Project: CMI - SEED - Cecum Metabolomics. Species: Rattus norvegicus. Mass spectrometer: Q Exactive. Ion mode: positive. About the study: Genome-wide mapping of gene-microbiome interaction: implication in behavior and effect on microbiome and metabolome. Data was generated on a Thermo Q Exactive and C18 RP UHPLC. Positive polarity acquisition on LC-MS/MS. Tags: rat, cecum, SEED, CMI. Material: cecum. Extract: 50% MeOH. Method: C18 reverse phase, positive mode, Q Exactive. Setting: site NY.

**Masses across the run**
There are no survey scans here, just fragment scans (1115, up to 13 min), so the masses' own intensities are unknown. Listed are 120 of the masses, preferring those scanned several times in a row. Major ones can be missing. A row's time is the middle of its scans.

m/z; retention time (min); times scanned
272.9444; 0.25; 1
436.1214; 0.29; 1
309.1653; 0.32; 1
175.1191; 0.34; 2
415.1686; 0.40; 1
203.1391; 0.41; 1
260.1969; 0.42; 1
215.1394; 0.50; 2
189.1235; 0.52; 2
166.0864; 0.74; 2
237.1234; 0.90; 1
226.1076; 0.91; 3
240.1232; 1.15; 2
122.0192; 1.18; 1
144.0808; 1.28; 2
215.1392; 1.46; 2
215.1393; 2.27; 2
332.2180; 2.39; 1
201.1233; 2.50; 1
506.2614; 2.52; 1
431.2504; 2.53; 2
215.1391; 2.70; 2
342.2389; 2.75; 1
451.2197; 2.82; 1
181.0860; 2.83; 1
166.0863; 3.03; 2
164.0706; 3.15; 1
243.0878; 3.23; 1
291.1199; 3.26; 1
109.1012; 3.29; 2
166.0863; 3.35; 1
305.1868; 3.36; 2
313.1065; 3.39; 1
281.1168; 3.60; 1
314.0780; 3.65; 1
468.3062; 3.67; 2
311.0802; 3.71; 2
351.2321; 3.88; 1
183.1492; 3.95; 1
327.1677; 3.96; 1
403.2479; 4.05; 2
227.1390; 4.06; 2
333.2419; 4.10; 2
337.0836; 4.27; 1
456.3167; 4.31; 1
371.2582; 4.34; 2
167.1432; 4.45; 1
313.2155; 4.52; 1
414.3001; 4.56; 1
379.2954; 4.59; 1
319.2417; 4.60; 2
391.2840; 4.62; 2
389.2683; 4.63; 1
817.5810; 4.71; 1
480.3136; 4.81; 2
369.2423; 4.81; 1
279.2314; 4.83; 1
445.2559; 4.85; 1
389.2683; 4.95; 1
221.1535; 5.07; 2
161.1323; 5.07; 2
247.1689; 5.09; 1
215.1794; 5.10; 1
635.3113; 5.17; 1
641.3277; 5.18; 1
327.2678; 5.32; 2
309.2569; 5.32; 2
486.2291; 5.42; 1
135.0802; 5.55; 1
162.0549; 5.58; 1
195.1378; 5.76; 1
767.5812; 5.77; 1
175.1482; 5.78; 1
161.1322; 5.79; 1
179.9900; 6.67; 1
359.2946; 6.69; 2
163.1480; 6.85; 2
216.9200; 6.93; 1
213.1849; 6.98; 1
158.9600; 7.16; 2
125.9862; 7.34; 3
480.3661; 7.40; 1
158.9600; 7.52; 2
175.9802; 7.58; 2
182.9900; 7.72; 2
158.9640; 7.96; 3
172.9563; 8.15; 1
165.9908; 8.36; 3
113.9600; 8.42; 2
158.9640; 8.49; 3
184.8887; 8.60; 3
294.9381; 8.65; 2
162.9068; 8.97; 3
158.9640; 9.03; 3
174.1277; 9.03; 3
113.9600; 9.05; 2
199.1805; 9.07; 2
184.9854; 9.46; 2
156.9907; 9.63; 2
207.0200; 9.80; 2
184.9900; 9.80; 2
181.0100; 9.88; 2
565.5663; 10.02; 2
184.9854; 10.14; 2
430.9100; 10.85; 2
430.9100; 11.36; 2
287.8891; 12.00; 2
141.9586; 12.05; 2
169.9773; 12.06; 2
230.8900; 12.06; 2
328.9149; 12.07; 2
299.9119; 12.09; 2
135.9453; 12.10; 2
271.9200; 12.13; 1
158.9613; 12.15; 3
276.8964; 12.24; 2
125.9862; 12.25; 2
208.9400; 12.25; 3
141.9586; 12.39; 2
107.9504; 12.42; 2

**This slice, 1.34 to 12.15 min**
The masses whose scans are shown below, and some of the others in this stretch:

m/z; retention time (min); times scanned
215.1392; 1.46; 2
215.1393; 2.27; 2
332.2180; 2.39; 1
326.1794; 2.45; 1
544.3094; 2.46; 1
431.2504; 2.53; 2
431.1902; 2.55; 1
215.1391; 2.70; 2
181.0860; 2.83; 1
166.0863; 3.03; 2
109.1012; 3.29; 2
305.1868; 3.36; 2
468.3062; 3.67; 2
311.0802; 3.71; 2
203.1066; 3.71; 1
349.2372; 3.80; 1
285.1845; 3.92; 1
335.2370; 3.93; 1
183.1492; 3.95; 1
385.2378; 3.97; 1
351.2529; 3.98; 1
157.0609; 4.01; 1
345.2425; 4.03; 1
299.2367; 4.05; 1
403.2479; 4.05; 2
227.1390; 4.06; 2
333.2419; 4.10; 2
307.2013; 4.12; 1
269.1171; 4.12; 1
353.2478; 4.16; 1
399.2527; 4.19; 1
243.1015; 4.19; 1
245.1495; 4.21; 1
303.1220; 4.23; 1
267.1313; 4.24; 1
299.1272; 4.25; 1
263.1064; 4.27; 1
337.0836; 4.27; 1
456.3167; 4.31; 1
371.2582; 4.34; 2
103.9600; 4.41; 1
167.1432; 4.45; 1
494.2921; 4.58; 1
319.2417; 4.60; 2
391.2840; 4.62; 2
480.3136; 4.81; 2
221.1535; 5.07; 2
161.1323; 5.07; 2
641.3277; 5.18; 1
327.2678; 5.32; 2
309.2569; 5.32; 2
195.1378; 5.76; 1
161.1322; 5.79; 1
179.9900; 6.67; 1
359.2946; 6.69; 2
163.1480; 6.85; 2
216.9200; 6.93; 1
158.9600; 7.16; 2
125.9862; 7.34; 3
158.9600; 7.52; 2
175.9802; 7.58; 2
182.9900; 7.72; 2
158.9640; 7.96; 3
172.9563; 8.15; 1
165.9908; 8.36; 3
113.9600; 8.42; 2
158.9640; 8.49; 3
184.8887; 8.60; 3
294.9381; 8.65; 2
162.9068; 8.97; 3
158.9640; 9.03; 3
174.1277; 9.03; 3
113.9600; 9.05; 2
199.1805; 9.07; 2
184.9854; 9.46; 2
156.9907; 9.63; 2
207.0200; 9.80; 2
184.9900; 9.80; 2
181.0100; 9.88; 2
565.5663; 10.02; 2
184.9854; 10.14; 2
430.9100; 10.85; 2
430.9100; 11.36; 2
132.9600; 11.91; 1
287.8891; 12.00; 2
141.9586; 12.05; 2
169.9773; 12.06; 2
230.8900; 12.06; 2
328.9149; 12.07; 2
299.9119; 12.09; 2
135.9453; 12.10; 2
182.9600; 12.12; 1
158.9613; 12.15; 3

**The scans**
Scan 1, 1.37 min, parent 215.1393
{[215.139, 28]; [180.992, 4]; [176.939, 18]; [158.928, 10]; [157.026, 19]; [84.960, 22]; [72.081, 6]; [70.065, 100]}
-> Ion C10H19N2O3+, likely [M+H]+ of C10H18N2O3; structure open. (p = 0.91). Likely class: Carboxylic acids and derivatives. This scan alone may not settle the call.
Ranked candidates for C10H18N2O3 [M+H]+:
H-Pro-Val-OH, CC(C)C(NC(=O)C1CCCN1)C(=O)O (0.21)
not listed (0.79)
Fragment ions:
70.065 C4H8N+ loss of C6H11NO3
72.081 C4H10N+ loss of C6H9NO3
215.139 C10H19N2O3+ (precursor)

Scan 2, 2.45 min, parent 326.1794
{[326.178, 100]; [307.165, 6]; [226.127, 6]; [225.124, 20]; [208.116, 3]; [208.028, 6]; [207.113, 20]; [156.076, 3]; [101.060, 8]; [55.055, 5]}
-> Tentative composition C16H25N2O5+. The selected precursor is its M+1 isotope peak. (p = 0.66)

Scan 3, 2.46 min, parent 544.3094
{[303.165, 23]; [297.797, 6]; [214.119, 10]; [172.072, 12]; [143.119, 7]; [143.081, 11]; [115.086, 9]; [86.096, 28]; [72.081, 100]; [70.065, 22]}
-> Low-mass fragments fit 172.072 C6H10N3O3+, 143.081 C6H11N2O2+, 115.086 C5H11N2O+, 86.096 C5H12N+, 72.081 C4H10N+, 70.065 C4H8N+. Possible markers: 86.096 (leucine or isoleucine immonium), 70.065 (proline immonium). No formula scored well. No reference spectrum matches.

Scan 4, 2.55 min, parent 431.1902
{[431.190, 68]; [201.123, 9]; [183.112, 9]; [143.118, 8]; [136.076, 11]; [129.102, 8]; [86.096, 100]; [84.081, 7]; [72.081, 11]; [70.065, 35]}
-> Ion C19H28N4NaO6+, likely [M+Na]+ of C19H28N4O6; structure open. Another ion of the same compound would help confirm this. (p = 0.75).
Fragment ions:
70.065 C4H8N+
72.081 C4H10N+
84.081 C5H10N+
86.096 C5H12N+
129.102 C6H13N2O+
136.076 C8H10NO+
143.118 C7H15N2O+
183.112 C9H15N2O2+
201.123 C9H17N2O3+
431.190 C19H28N4NaO6+ (precursor)

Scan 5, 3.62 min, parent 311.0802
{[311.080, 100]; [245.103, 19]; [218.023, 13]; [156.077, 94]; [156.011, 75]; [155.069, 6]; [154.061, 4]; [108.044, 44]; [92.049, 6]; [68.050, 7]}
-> Sulfadimethoxine, C12H14N4O4S, [M+H]+, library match (level 2). SMILES COc1cc(NS(=O)(=O)c2ccc(N)cc2)nc(OC)n1 Could also be Sulfadoxine (COc1ncnc(NS(=O)(=O)c2ccc(N)cc2)c1OC).
Fragment ions:
92.049 C6H6N+
108.044 C6H6NO+
154.061 C6H8N3O2+ loss of C6H7NO2S
156.011 C6H6NO2S+ loss of C6H9N3O2
156.077 C6H10N3O2+ loss of C6H5NO2S
218.023 C6H8N3O4S+ loss of C6H7N
245.103 C12H13N4O2+ loss of H2O2S
311.080 C12H15N4O4S+ (precursor)

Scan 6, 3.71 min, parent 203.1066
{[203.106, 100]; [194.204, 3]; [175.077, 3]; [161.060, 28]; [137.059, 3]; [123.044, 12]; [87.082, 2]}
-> The ion is C13H15O2+. (p = 0.99).
Ranked candidates for C13H16O3 [M+H-H2O]+:
spiro[3,4-dihydrochromene-2,1'-cyclopentane]-4,7-diol, Oc1ccc2c(c1)OC1(CCCC1)CC2O (0.10)
not listed (0.90)
Fragment ions:
123.044 C7H7O2+ loss of C6H8
137.059 C8H9O2+ loss of C5H6
161.060 C10H9O2+ loss of C3H6
203.106 C13H15O2+ (precursor)

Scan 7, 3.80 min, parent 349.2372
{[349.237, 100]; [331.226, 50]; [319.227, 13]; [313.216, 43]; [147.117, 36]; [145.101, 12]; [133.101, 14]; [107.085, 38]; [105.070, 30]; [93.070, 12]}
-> The ion is C21H33O4+. (p = 1.00).
Fragment ions:
93.070 C7H9+
105.070 C8H9+
107.085 C8H11+
133.101 C10H13+
145.101 C11H13+
147.117 C11H15+
313.216 C21H29O2+ loss of 2 H2O
319.227 C20H31O3+ loss of CH2O
331.226 C21H31O3+ loss of H2O
349.237 C21H33O4+ (precursor)

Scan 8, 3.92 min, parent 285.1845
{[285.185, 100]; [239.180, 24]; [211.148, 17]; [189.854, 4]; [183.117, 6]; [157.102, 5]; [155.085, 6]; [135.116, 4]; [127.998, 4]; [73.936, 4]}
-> The ion is C19H25O2+. (p = 0.99).
Fragment ions:
135.116 C10H15+ loss of C9H10O2
155.085 C12H11+ loss of C7H14O2
157.102 C12H13+ loss of C7H12O2
183.117 C14H15+ loss of C5H10O2
211.148 C16H19+ loss of C3H6O2
239.180 C18H23+ loss of CH2O2
285.185 C19H25O2+ (precursor)

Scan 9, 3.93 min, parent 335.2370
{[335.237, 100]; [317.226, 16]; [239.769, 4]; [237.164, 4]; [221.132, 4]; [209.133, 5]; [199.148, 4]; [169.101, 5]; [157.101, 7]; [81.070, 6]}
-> Tentative composition C24H31O+. (p = 0.87).
Fragment ions:
81.070 C6H9+
157.101 C12H13+ loss of C12H18O
169.101 C13H13+ loss of C11H18O
199.148 C15H19+ loss of C9H12O
209.133 C16H17+ loss of C8H14O
221.132 C17H17+ loss of C7H14O
237.164 C18H21+ loss of C6H10O
317.226 C24H29+ loss of H2O
335.237 C24H31O+ (precursor)

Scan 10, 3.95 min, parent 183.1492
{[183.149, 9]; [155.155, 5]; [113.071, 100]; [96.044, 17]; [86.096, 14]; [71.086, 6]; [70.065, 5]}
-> The ion is C10H19N2O+. (p = 1.00).
Fragment ions:
70.065 C4H8N+ loss of C6H11NO
71.086 C5H11+ loss of C5H8N2O
86.096 C5H12N+ loss of C5H7NO
96.044 C5H6NO+ loss of C5H13N
113.071 C5H9N2O+ loss of C5H10
155.155 C9H19N2+ loss of CO
183.149 C10H19N2O+ (precursor)

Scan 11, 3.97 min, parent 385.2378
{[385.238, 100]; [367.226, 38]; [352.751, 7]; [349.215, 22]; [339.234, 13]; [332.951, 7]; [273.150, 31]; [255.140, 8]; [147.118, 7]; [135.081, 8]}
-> The ion is C24H33O4+. (p = 0.99). Likely class: Steroids and steroid derivatives.
Fragment ions:
135.081 C9H11O+
147.118 C11H15+
273.150 C17H21O3+ loss of C7H12O
349.215 C24H29O2+ loss of 2 H2O
367.226 C24H31O3+ loss of H2O
385.238 C24H33O4+ (precursor)

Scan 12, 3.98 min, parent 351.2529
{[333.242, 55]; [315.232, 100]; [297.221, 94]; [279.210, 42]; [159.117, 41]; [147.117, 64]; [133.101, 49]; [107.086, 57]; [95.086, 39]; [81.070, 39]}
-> Ion C21H35O4+, likely [M+H]+ of C21H34O4; structure open. (p = 0.95).
Ranked candidates for C21H34O4 [M+H]+:
3alpha,20alpha,21-Trihydroxy-5beta-pregnane-11-one, CC12CC(=O)C3C(CCC4CC(O)CCC43C)C1CCC2C(O)CO (0.30)
Pregnanetriolone, CC(O)C1(O)CCC2C3CCC4CC(O)CCC4(C)C3C(=O)CC21C (0.07)
not listed (0.63)
Fragment ions:
81.070 C6H9+
95.086 C7H11+
107.086 C8H11+
133.101 C10H13+
147.117 C11H15+
159.117 C12H15+ loss of C9H20O4
279.210 C21H27+
297.221 C21H29O+ loss of 3 H2O
315.232 C21H31O2+ loss of 2 H2O
333.242 C21H33O3+ loss of H2O

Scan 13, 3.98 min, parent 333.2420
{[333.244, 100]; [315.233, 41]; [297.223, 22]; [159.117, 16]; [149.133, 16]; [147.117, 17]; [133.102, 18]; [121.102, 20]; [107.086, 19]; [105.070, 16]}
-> The ion is C21H33O3+. (p = 0.97). Likely class: Steroids and steroid derivatives.
Ranked candidates:
Alfaxalone, CC(=O)C1CCC2C3CCC4CC(O)CCC4(C)C3C(=O)CC12C as [M+H]+ (0.24)
5beta-dihydrodeoxycorticosterone, CC12CCC(=O)CC1CCC1C2CCC2(C)C(C(=O)CO)CCC12 as [M+H]+ (0.21)
Tetrahydrodeoxycortisol, CC12CCC(O)CC1CCC1C2CCC2(C)C1CCC2(O)C(=O)CO as [M+H-H2O]+ (0.07)
CC(=O)C12OC1CC1C3CCC4CC(O)CCC4(C)C3CCC12C as [M+H]+ (0.07)
CC1OC2OC3CC24C1CCC4C1CCC2CC(O)CCC2(C)C31 as [M+H]+ (0.05)
not listed (0.36)
Fragment ions:
105.070 C8H9+
107.086 C8H11+
121.102 C9H13+
133.102 C10H13+
147.117 C11H15+ loss of C10H18O3
149.133 C11H17+ loss of C10H16O3
159.117 C12H15+ loss of C9H18O3
315.233 C21H31O2+ loss of H2O
333.244 C21H33O3+ (precursor)

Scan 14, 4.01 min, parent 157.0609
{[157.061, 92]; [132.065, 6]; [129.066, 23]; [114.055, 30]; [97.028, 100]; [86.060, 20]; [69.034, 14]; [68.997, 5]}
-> The ion is C6H9N2O3+. Possibly formed in the source. (p = 1.00).
Fragment ions:
68.997 C3HO2+ loss of C3H8N2O
69.034 C4H5O+ loss of C2H4N2O2
86.060 C4H8NO+ loss of C2HNO2
97.028 C5H5O2+ loss of CH4N2O
114.055 C5H8NO2+ loss of HNCO
129.066 C5H9N2O2+ loss of CO
157.061 C6H9N2O3+ (precursor)

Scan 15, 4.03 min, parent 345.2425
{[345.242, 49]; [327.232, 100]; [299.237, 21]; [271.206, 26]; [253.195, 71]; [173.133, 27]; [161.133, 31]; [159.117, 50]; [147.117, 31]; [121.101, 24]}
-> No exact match. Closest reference: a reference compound, CC1(C(=O)O)CCCC2(C)C1CCC13CC(CCC21)C1(CO)OC31 ([M+H-H2O]+ 317.2111), shifted by +28.0313 (+C2H4). That gives C22H33O3+. The link is tentative.
Fragment ions:
121.101 C9H13+
147.117 C11H15+ loss of C11H18O3
159.117 C12H15+ loss of C10H18O3
161.133 C12H17+ loss of C10H16O3
173.133 C13H17+ loss of C9H16O3
253.195 C19H25+ loss of C3H8O3
271.206 C19H27O+ loss of C3H6O2
299.237 C21H31O+ loss of CH2O2
327.232 C22H31O2+ loss of H2O
345.242 C22H33O3+ (precursor)

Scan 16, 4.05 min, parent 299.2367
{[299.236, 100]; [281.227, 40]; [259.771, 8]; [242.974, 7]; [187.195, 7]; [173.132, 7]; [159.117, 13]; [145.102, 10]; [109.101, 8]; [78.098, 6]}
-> The ion is C21H31O+. (p = 0.99).
Ranked candidates for C21H30O [M+H]+:
Cc1ccc2c(c1C)CCC1C2CCC2CC(O)CCC21C (0.10)
CCC12CCC3C(CC=C4C=C(C)CCC43C)C1CCC2=O (0.06)
CCC12CCC(C)=CC1=CCC1C3CCC(=O)C3(C)CCC12 (0.04)
not listed (0.80)
Fragment ions:
109.101 C8H13+ loss of C13H18O
145.102 C11H13+ loss of C10H18O
159.117 C12H15+ loss of C9H16O
173.132 C13H17+ loss of C8H14O
281.227 C21H29+ loss of H2O
299.236 C21H31O+ (precursor)

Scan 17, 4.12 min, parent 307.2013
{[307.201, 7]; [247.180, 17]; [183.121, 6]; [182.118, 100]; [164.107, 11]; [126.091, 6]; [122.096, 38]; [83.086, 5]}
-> Tentative composition C17H27N2O3+. (p = 0.51).
Fragment ions:
83.086 C6H11+
122.096 C8H12N+ loss of C9H15NO3
126.091 C7H12NO+ loss of C10H15NO2
164.107 C10H14NO+ loss of C7H13NO2
182.118 C10H16NO2+ loss of C7H11NO
247.180 C15H23N2O+ loss of C2H4O2
307.201 C17H27N2O3+ (precursor)

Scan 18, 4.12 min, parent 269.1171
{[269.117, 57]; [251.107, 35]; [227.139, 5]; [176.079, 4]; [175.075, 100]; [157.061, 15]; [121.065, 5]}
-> The ion is C17H17O3+. (p = 1.00).
Fragment ions:
121.065 C8H9O+ loss of C9H8O2
175.075 C11H11O2+ loss of C6H6O
251.107 C17H15O2+ loss of H2O
269.117 C17H17O3+ (precursor)

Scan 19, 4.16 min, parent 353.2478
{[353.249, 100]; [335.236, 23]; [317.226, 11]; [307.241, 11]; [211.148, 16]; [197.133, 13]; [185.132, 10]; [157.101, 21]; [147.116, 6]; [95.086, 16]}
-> The ion is C24H33O2+. (p = 1.00). Likely class: Steroids and steroid derivatives.
Fragment ions:
95.086 C7H11+
147.116 C11H15+
157.101 C12H13+ loss of C12H20O2
185.132 C14H17+ loss of C10H16O2
197.133 C15H17+ loss of C9H16O2
211.148 C16H19+ loss of C8H14O2
307.241 C23H31+ loss of CH2O2
317.226 C24H29+ loss of 2 H2O
335.236 C24H31O+ loss of H2O
353.249 C24H33O2+ (precursor)

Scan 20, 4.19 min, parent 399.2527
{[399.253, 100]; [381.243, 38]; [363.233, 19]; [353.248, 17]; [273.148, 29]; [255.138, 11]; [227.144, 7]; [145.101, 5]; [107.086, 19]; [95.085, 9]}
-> The ion is C25H35O4+. (p = 1.00). Likely class: Prenol lipids.
Fragment ions:
95.085 C7H11+
107.086 C8H11+
145.101 C11H13+
227.144 C16H19O+ loss of C9H16O3
255.138 C17H19O2+ loss of C8H16O2
273.148 C17H21O3+ loss of C8H14O
353.248 C24H33O2+ loss of CH2O2
363.233 C25H31O2+ loss of 2 H2O
381.243 C25H33O3+ loss of H2O
399.253 C25H35O4+ (precursor)

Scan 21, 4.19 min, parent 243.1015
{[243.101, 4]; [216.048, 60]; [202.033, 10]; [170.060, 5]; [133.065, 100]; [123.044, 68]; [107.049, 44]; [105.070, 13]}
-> Likely Equol, Oc1ccc(C2COc3cc(O)ccc3C2)cc1 (C15H14O3, [M+H]+). (p = 0.88). Likely class: Isoflavonoids.
Ranked candidates for C15H14O3 [M+H]+:
Equol, Oc1ccc(C2COc3cc(O)ccc3C2)cc1 (0.88)
not listed (0.12)
Fragment ions:
105.070 C8H9+ loss of C7H6O3
107.049 C7H7O+ hydroxybenzyl
123.044 C7H7O2+ loss of C8H8O
133.065 C9H9O+ loss of C6H6O2
243.101 C15H15O3+ (precursor)

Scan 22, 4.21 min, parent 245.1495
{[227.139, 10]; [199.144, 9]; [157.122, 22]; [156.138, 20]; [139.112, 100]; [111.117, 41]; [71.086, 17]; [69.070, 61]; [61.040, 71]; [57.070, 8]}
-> [M+H]+ of C11H20N2O4; best candidate, uncertain: 2-(carbamoylcarbamoyl)-2-ethyl-3-methylhexanoic acid, CCCC(C)C(CC)(C(=O)O)C(=O)NC(N)=O. (p = 0.67). Likely class: Carboxylic acids and derivatives.
Ranked candidates for C11H20N2O4 [M+H]+:
2-(carbamoylcarbamoyl)-2-ethyl-3-methylhexanoic acid, CCCC(C)C(CC)(C(=O)O)C(=O)NC(N)=O (0.67)
not listed (0.33)
Fragment ions:
57.070 C4H9+ loss of C7H12N2O4
69.070 C5H9+ loss of C6H12N2O4
71.086 C5H11+ loss of C6H10N2O4
111.117 C8H15+ loss of C3H6N2O4
139.112 C9H15O+ loss of C2H6N2O3
156.138 C9H18NO+ loss of C2H3NO3
157.122 C9H17O2+ loss of C2H4N2O2
199.144 C10H19N2O2+ loss of CH2O2
227.139 C11H19N2O3+ loss of H2O

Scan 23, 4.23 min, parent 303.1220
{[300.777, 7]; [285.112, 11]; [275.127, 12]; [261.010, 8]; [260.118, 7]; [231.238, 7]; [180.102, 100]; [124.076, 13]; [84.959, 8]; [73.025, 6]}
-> Neutral losses: H2O to 285.112, CO to 275.127. Low-mass fragments fit 124.076 C7H10NO+. Ranked ion formulas (unconfirmed): C11H20N4O4P+, score 0.15. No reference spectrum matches.

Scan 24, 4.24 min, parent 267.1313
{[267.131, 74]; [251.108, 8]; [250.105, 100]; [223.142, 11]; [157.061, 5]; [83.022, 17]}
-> Elutes with scan 22, and the two masses fit one molecule, C11H20N2O4, as [M+H]+ there and [M+Na]+ here. So this ion is probably C11H20N2NaO4+.
Ranked candidates for C11H20N2O4 [M+Na]+:
2-(carbamoylcarbamoyl)-2-ethyl-3-methylhexanoic acid, CCCC(C)C(CC)(C(=O)O)C(=O)NC(N)=O (0.25)
not listed (0.75)
Fragment ions:
157.061 C6H9N2O3+ loss of C5H11NaO
223.142 C10H20N2NaO2+ loss of CO2
250.105 C11H17NNaO4+ loss of NH3
267.131 C11H20N2NaO4+ (precursor)

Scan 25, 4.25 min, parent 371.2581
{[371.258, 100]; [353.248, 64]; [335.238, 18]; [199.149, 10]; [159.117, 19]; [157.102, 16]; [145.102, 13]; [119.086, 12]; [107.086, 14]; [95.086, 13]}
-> The ion is C24H35O3+. (p = 1.00). Likely class: Steroids and steroid derivatives.
Fragment ions:
95.086 C7H11+
107.086 C8H11+
119.086 C9H11+
145.102 C11H13+
157.102 C12H13+
159.117 C12H15+
199.149 C15H19+ loss of C9H16O3
335.238 C24H31O+ loss of 2 H2O
353.248 C24H33O2+ loss of H2O
371.258 C24H35O3+ (precursor)

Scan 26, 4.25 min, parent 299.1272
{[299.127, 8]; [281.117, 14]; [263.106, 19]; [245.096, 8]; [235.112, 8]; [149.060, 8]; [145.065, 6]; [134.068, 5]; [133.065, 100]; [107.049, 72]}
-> Neutral formula C18H18O4 ([M+H]+); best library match Enterolactone, SMILES O=C1OCC(Cc2cccc(O)c2)C1Cc1cccc(O)c1. (Furanoid lignans).
Fragment ions:
107.049 C7H7O+ (*Cc1cccc(O)c1)
133.065 C9H9O+ loss of C9H10O3
145.065 C10H9O+ loss of C8H10O3
149.060 C9H9O2+ loss of C9H10O2
235.112 C17H15O+ loss of CH2O2 + H2O
245.096 C18H13O+ loss of 3 H2O
263.106 C18H15O2+ loss of 2 H2O
281.117 C18H17O3+ loss of H2O
299.127 C18H19O4+ (precursor)

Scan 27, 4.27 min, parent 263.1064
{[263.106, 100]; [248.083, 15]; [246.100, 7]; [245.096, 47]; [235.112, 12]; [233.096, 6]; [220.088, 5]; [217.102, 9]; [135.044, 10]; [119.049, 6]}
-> Appears at about the same time as scan 26, and the two masses fit one molecule, C18H18O4, as [M+H]+ there and [M+H-2H2O]+ here. The ion is then C18H15O2+.
Fragment ions:
119.049 C8H7O+ loss of C10H8O
135.044 C8H7O2+ loss of C10H8
217.102 C17H13+ loss of CH2O2
220.088 C16H12O+•
233.096 C17H13O+ loss of CH2O
235.112 C17H15O+ loss of CO
245.096 C18H13O+ loss of H2O
248.083 C17H12O2+•
263.106 C18H15O2+ (precursor)

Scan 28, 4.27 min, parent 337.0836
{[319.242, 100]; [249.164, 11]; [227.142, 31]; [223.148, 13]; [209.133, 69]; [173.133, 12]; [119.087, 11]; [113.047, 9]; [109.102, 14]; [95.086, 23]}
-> Comes out with scan 26, and together they fit one molecule, C18H18O4, as [M+H]+ there and [M+K]+ here. So this ion is probably C18H18KO4+.

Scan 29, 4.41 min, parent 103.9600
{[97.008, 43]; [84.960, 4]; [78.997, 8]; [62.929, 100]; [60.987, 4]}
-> Reads as inorganic or metal-containing ion. (p = 0.80)

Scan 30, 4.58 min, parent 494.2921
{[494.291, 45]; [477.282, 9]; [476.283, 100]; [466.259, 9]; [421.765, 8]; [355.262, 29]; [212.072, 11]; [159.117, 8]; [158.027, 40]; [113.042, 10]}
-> Neutral losses: H2O to 476.283. Low-mass fragments fit 159.117 C12H15+. No formula scored well. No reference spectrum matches.

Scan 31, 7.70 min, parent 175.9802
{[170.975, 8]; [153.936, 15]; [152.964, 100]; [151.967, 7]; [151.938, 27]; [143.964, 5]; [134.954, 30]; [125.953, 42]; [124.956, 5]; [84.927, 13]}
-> Reads as inorganic or metal-containing ion. (p = 0.80)

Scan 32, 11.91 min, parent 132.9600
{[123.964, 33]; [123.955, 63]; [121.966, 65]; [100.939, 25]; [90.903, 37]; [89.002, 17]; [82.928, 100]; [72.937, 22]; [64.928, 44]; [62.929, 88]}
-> Reads as inorganic or metal-containing ion. (p = 0.80)

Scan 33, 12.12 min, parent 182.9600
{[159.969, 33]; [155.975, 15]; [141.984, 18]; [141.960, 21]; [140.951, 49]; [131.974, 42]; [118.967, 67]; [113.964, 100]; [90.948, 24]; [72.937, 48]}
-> Reads as inorganic or metal-containing ion. (p = 0.80)

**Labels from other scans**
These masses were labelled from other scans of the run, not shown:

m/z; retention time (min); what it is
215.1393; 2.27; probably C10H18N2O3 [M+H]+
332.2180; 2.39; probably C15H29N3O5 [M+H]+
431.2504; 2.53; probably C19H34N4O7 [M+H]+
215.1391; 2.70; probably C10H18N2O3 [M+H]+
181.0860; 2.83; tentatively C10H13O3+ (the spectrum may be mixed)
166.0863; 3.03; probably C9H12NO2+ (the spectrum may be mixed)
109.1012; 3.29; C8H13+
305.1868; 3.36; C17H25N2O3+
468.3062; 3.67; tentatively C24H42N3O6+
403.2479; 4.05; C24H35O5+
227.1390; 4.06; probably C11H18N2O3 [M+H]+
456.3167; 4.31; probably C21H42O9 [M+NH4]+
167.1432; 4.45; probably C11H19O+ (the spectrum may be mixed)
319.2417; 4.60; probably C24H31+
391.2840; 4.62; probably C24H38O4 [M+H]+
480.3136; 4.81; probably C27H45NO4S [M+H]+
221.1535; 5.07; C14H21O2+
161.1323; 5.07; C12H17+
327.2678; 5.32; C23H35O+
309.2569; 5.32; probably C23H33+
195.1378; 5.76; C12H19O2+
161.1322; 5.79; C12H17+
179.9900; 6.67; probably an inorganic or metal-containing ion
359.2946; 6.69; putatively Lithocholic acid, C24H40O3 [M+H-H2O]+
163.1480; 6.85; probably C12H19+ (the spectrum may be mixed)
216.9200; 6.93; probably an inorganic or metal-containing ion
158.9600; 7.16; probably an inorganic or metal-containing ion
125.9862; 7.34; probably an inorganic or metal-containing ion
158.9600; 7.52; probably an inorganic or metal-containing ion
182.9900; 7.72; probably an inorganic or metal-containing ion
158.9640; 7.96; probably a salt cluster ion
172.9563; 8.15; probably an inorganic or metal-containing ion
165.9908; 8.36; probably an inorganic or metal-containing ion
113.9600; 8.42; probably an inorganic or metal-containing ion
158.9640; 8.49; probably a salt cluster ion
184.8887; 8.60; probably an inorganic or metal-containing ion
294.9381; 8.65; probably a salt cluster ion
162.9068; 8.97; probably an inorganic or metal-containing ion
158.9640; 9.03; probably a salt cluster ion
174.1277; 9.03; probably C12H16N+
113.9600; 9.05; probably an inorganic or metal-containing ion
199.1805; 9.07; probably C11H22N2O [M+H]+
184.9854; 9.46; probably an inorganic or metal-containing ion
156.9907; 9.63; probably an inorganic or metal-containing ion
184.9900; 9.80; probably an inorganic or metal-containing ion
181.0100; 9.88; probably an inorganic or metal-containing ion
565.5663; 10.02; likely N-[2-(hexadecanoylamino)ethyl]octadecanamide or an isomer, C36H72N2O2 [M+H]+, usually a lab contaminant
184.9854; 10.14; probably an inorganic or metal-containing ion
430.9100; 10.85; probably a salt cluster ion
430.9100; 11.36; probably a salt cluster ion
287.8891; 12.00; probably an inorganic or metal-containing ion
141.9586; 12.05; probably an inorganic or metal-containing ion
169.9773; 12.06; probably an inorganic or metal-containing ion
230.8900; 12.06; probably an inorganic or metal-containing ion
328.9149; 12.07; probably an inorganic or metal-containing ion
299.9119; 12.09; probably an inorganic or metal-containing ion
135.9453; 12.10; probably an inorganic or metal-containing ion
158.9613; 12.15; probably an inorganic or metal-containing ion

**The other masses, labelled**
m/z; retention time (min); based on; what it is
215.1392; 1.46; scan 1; probably C10H18N2O3 [M+H]+
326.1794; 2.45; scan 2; perhaps an isotope peak of C16H25N2O5+
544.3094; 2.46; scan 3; unknown
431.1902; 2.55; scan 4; probably C19H28N4O6 [M+Na]+
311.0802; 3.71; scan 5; putatively Sulfadimethoxine or an isomer, C12H14N4O4S [M+H]+, often an added standard
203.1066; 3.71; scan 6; C13H15O2+
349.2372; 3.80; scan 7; C21H33O4+
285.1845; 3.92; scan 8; C19H25O2+
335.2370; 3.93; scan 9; tentatively C24H31O+
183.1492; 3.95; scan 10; C10H19N2O+
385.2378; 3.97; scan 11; C24H33O4+
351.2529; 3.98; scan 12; probably C21H34O4 [M+H]+
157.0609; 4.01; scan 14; C6H9N2O3+
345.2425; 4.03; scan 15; C22H33O3+
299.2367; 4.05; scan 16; C21H31O+
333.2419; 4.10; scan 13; C21H33O3+
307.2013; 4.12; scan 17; tentatively C17H27N2O3+
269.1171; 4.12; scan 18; C17H17O3+
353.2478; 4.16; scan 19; C24H33O2+
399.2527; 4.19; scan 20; C25H35O4+
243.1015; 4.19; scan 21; likely Equol, C15H14O3 [M+H]+
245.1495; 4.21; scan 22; tentatively 2-(carbamoylcarbamoyl)-2-ethyl-3-methylhexanoic acid, C11H20N2O4 [M+H]+
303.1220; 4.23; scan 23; unknown
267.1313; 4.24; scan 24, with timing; probably [M+Na]+ of the molecule that gives 245.1495 (C11H20N2O4)
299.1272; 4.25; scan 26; putatively Enterolactone, C18H18O4 [M+H]+
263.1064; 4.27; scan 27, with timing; probably [M+H-2H2O]+ of the molecule that gives 299.1272 (putatively Enterolactone)
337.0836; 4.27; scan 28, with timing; probably [M+K]+ of the molecule that gives 299.1272 (putatively Enterolactone)
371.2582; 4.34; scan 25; C24H35O3+
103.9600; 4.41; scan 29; probably an inorganic or metal-containing ion
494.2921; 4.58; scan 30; unknown
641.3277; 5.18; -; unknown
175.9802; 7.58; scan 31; probably an inorganic or metal-containing ion
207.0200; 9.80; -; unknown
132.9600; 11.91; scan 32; probably an inorganic or metal-containing ion
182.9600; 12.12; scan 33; probably an inorganic or metal-containing ion

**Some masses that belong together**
- At 4.21 min, 2 masses probably come from one molecule, tentatively 2-(carbamoylcarbamoyl)-2-ethyl-3-methylhexanoic acid (C11H20N2O4): 245.1495 [M+H]+ and 267.1313 [M+Na]+.
- At 4.25 min, 3 masses probably come from one molecule, putatively Enterolactone (C18H18O4): 299.1272 [M+H]+, 337.0836 [M+K]+ and 263.1064 [M+H-2H2O]+.